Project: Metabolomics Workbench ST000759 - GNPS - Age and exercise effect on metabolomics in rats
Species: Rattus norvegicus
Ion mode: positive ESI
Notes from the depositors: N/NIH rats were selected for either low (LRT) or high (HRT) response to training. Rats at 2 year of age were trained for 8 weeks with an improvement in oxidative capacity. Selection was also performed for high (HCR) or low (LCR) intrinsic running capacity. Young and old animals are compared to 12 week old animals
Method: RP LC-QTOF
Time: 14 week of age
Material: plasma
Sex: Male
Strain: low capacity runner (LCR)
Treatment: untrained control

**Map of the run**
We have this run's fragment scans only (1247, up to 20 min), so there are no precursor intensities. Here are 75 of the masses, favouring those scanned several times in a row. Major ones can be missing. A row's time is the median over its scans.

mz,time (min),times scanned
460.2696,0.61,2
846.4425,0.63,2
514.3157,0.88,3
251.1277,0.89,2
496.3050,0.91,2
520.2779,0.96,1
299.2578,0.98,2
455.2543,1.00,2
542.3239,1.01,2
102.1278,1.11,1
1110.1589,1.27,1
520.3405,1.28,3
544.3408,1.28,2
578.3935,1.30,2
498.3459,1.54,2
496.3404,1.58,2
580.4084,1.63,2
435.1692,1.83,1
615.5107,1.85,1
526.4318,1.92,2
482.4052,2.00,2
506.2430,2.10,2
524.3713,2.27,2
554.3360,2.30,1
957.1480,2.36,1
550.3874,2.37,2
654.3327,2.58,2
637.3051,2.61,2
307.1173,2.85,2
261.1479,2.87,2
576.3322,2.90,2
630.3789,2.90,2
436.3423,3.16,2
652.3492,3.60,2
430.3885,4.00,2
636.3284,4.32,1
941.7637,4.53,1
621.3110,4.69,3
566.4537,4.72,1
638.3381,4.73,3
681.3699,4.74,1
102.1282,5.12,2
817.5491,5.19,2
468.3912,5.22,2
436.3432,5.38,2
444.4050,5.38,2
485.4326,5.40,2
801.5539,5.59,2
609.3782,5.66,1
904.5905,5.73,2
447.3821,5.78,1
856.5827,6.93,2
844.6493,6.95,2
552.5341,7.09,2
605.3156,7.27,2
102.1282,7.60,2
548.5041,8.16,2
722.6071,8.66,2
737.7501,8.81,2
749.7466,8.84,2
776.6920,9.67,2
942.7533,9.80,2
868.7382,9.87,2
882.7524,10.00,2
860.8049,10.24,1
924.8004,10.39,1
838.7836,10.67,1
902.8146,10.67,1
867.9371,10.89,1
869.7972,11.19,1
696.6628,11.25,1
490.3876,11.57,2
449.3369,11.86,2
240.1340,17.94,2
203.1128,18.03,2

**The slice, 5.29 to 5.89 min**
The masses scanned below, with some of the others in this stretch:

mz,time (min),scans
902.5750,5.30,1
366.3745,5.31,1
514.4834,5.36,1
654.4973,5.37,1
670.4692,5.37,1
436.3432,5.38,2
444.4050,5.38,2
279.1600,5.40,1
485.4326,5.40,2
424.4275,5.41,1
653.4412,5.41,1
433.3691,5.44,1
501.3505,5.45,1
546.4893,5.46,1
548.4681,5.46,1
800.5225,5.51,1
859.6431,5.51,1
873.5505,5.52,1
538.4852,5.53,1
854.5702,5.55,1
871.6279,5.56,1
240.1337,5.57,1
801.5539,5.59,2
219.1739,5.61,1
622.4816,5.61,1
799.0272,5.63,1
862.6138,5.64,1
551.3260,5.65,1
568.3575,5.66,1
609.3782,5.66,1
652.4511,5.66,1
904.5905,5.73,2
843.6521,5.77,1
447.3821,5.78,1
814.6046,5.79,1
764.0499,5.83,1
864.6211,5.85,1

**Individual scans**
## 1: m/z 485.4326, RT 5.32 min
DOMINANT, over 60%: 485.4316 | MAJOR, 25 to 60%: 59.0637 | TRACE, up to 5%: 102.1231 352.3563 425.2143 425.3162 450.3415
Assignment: Tentative composition C28H57N2O4+. This ion alone may not settle the call.

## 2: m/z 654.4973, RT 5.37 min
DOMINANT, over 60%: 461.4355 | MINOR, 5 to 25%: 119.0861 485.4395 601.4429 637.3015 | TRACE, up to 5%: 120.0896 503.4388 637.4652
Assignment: C37H68NO8+; most likely C37H64O8 as [M+NH4]+. No structure assigned.
Peaks:
- 119.0861 C9H11+
- 461.4355 C31H57O2+
- 601.4429 C37H61O6+
- 637.4652 C37H65O8+

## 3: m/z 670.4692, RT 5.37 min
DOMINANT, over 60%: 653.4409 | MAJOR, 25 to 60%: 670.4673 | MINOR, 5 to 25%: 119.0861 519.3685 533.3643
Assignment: C40H64NO7+; most likely C40H60O7 as [M+NH4]+. No structure assigned.
Peaks:
- 119.0861 C9H11+
- 519.3685 C31H51O6+
- 653.4409 C40H61O7+
- 670.4673 C40H64NO7+ precursor

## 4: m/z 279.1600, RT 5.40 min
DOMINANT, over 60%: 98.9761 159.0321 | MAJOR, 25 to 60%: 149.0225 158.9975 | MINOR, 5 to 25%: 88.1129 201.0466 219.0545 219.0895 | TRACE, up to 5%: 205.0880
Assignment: Reads as calcium adduct ion (CaC10H27N2O4+).

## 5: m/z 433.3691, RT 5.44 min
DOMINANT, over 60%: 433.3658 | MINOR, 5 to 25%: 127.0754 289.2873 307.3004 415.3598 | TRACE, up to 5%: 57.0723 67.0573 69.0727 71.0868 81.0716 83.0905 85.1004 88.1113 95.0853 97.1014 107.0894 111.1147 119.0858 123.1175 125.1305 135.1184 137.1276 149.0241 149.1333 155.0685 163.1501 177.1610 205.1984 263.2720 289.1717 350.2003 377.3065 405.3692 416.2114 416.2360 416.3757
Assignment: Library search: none. No confident formula. Losses from the precursor: H2O to 415.3598. Fragments with one fitting formula: 149.1333 C11H17+, 123.1175 C9H15+, 119.0858 C9H11+, 97.1014 C7H13+, 95.0853 C7H11+, 88.1113 C5H14N+, 85.1004 C6H13+.

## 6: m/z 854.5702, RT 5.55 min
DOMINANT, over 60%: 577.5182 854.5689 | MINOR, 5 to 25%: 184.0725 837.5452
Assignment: Lipid: PI 34:1 (C43H81O13P, [M+NH4]+). Sum composition; the individual chains are not resolved.
Peaks:
- 577.5182 C37H69O4+
- 837.5452 C43H82O13P+
- 854.5689 C43H85NO13P+ precursor

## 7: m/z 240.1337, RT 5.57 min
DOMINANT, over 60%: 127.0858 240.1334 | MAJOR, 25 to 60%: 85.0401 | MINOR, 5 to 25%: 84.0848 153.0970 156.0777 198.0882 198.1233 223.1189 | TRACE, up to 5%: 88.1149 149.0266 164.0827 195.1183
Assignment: Tentative composition C11H18N3O3+.
Peaks:
- 85.0401 C3H5N2O+
- 127.0858 C6H11N2O+
- 156.0777 C6H10N3O2+
- 164.0827 C8H10N3O+
- 198.0882 C8H12N3O3+
- 198.1233 C9H16N3O2+
- 240.1334 C11H18N3O3+ precursor

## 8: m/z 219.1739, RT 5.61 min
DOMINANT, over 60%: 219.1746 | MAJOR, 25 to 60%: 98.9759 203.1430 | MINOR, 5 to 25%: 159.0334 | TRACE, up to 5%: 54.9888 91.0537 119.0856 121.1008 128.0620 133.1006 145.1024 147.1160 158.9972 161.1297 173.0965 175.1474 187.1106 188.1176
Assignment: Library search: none. No confident formula. Fragments with one fitting formula: 133.1006 C10H13+, 121.1008 C9H13+, 119.0856 C9H11+, 91.0537 C7H7+.

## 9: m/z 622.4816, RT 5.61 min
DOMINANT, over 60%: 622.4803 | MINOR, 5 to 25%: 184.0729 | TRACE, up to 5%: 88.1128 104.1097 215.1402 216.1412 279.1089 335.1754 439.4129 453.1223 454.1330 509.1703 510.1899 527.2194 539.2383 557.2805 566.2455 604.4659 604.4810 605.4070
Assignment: C33H69NO7P+; most likely C33H68NO7P as [M+H]+. No structure assigned.

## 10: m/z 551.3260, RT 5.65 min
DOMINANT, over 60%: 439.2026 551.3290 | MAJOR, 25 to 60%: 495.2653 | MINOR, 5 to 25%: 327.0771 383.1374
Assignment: [M+H]+ of C34H47O4P; best candidate, uncertain: bis(2,4-ditert-butylphenyl) phenyl phosphate, CC(C)(C)c1ccc(OP(=O)(Oc2ccccc2)Oc2ccc(C(C)(C)C)cc2C(C)(C)C)c(C(C)(C)C)c1. Class: Organic phosphoric acids and derivatives.
Ranked candidates for C34H47O4P [M+H]+:
- 0.55 bis(2,4-ditert-butylphenyl) phenyl phosphate, CC(C)(C)c1ccc(OP(=O)(Oc2ccccc2)Oc2ccc(C(C)(C)C)cc2C(C)(C)C)c(C(C)(C)C)c1
- 0.45 none of these
Peaks:
- 327.0771 C18H16O4P+
- 439.2026 C26H32O4P+
- 495.2653 C30H40O4P+
- 551.3290 C34H48O4P+ precursor

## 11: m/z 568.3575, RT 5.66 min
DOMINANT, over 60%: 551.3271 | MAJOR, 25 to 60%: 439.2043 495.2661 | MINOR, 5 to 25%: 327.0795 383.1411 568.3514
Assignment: C34H51NO4P+; most likely C34H47O4P as [M+NH4]+. No structure assigned.
Ranked candidates for C34H47O4P [M+NH4]+:
- 0.22 bis(2,4-ditert-butylphenyl) phenyl phosphate, CC(C)(C)c1ccc(OP(=O)(Oc2ccccc2)Oc2ccc(C(C)(C)C)cc2C(C)(C)C)c(C(C)(C)C)c1
- 0.12 CC(C)(C)c1ccc(OP(=O)(Oc2ccc(C(C)(C)C)cc2)Oc2ccc(C(C)(C)C)cc2C(C)(C)C)cc1 (in silico)
- 0.66 none of these
Peaks:
- 327.0795 C18H16O4P+
- 383.1411 C22H24O4P+
- 439.2043 C26H32O4P+
- 495.2661 C30H40O4P+
- 551.3271 C34H48O4P+
- 568.3514 C34H51NO4P+ precursor

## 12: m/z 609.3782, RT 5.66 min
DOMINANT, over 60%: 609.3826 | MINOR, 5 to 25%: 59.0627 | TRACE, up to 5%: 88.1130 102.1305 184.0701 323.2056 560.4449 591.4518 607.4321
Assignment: Tentative composition C36H54N2O4P+. This ion alone may not settle the call.

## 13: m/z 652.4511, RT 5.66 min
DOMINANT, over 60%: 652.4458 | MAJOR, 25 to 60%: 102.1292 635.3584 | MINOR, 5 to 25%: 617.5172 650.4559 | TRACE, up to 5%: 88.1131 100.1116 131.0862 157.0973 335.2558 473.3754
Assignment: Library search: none. No confident formula. Fragments with one fitting formula: 131.0862 C10H11+, 100.1116 C6H14N+, 88.1131 C5H14N+.

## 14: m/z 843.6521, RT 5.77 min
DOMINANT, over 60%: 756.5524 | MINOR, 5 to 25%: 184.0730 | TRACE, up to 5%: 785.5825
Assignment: C47H92N2O8P+; most likely C47H88NO8P as [M+NH4]+. No structure assigned.
Peaks:
- 184.0730 C5H15NO4P+
- 756.5524 C42H79NO8P+
- 785.5825 C43H82N2O8P+

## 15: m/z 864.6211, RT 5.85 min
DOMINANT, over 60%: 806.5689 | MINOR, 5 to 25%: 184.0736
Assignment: Tentative composition C46H88NO13+. The selected precursor is its M+2 isotope peak.

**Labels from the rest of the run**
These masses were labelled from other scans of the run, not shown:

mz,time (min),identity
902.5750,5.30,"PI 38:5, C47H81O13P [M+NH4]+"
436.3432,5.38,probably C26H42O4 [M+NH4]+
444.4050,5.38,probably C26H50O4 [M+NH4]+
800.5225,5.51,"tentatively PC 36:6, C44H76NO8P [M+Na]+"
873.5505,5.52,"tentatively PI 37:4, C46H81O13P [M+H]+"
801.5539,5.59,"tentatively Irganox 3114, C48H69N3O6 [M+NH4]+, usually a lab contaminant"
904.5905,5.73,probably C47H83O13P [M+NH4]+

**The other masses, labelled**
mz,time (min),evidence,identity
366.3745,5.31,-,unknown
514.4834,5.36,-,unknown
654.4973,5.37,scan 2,probably C37H64O8 [M+NH4]+
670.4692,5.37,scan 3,probably C40H60O7 [M+NH4]+
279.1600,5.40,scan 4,probably a calcium adduct ion
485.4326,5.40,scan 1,tentatively C28H57N2O4+
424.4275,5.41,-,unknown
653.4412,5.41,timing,probably [M+H]+ of the molecule that gives 670.4692 (C40H60O7)
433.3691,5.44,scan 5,unknown
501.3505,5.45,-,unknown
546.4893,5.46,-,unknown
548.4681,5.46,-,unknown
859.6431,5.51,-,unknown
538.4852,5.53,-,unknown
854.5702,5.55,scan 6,"PI 34:1, C43H81O13P [M+NH4]+"
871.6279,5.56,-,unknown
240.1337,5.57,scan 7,tentatively C11H18N3O3+
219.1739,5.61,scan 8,unknown
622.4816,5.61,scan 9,probably C33H68NO7P [M+H]+
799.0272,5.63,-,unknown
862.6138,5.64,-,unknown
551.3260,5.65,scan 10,"tentatively bis(2,4-ditert-butylphenyl) phenyl phosphate, C34H47O4P [M+H]+, usually a lab contaminant"
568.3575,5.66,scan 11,probably C34H47O4P [M+NH4]+
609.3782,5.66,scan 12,tentatively C36H54N2O4P+
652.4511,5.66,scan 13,unknown
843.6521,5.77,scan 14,probably C47H88NO8P [M+NH4]+
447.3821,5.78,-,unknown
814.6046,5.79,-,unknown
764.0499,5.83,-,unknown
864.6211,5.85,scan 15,perhaps an isotope peak of C46H88NO13+

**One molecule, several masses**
- At 5.37 min, 2 masses probably come from one molecule, C40H60O7: 670.4692 [M+NH4]+ and 653.4412 [M+H]+.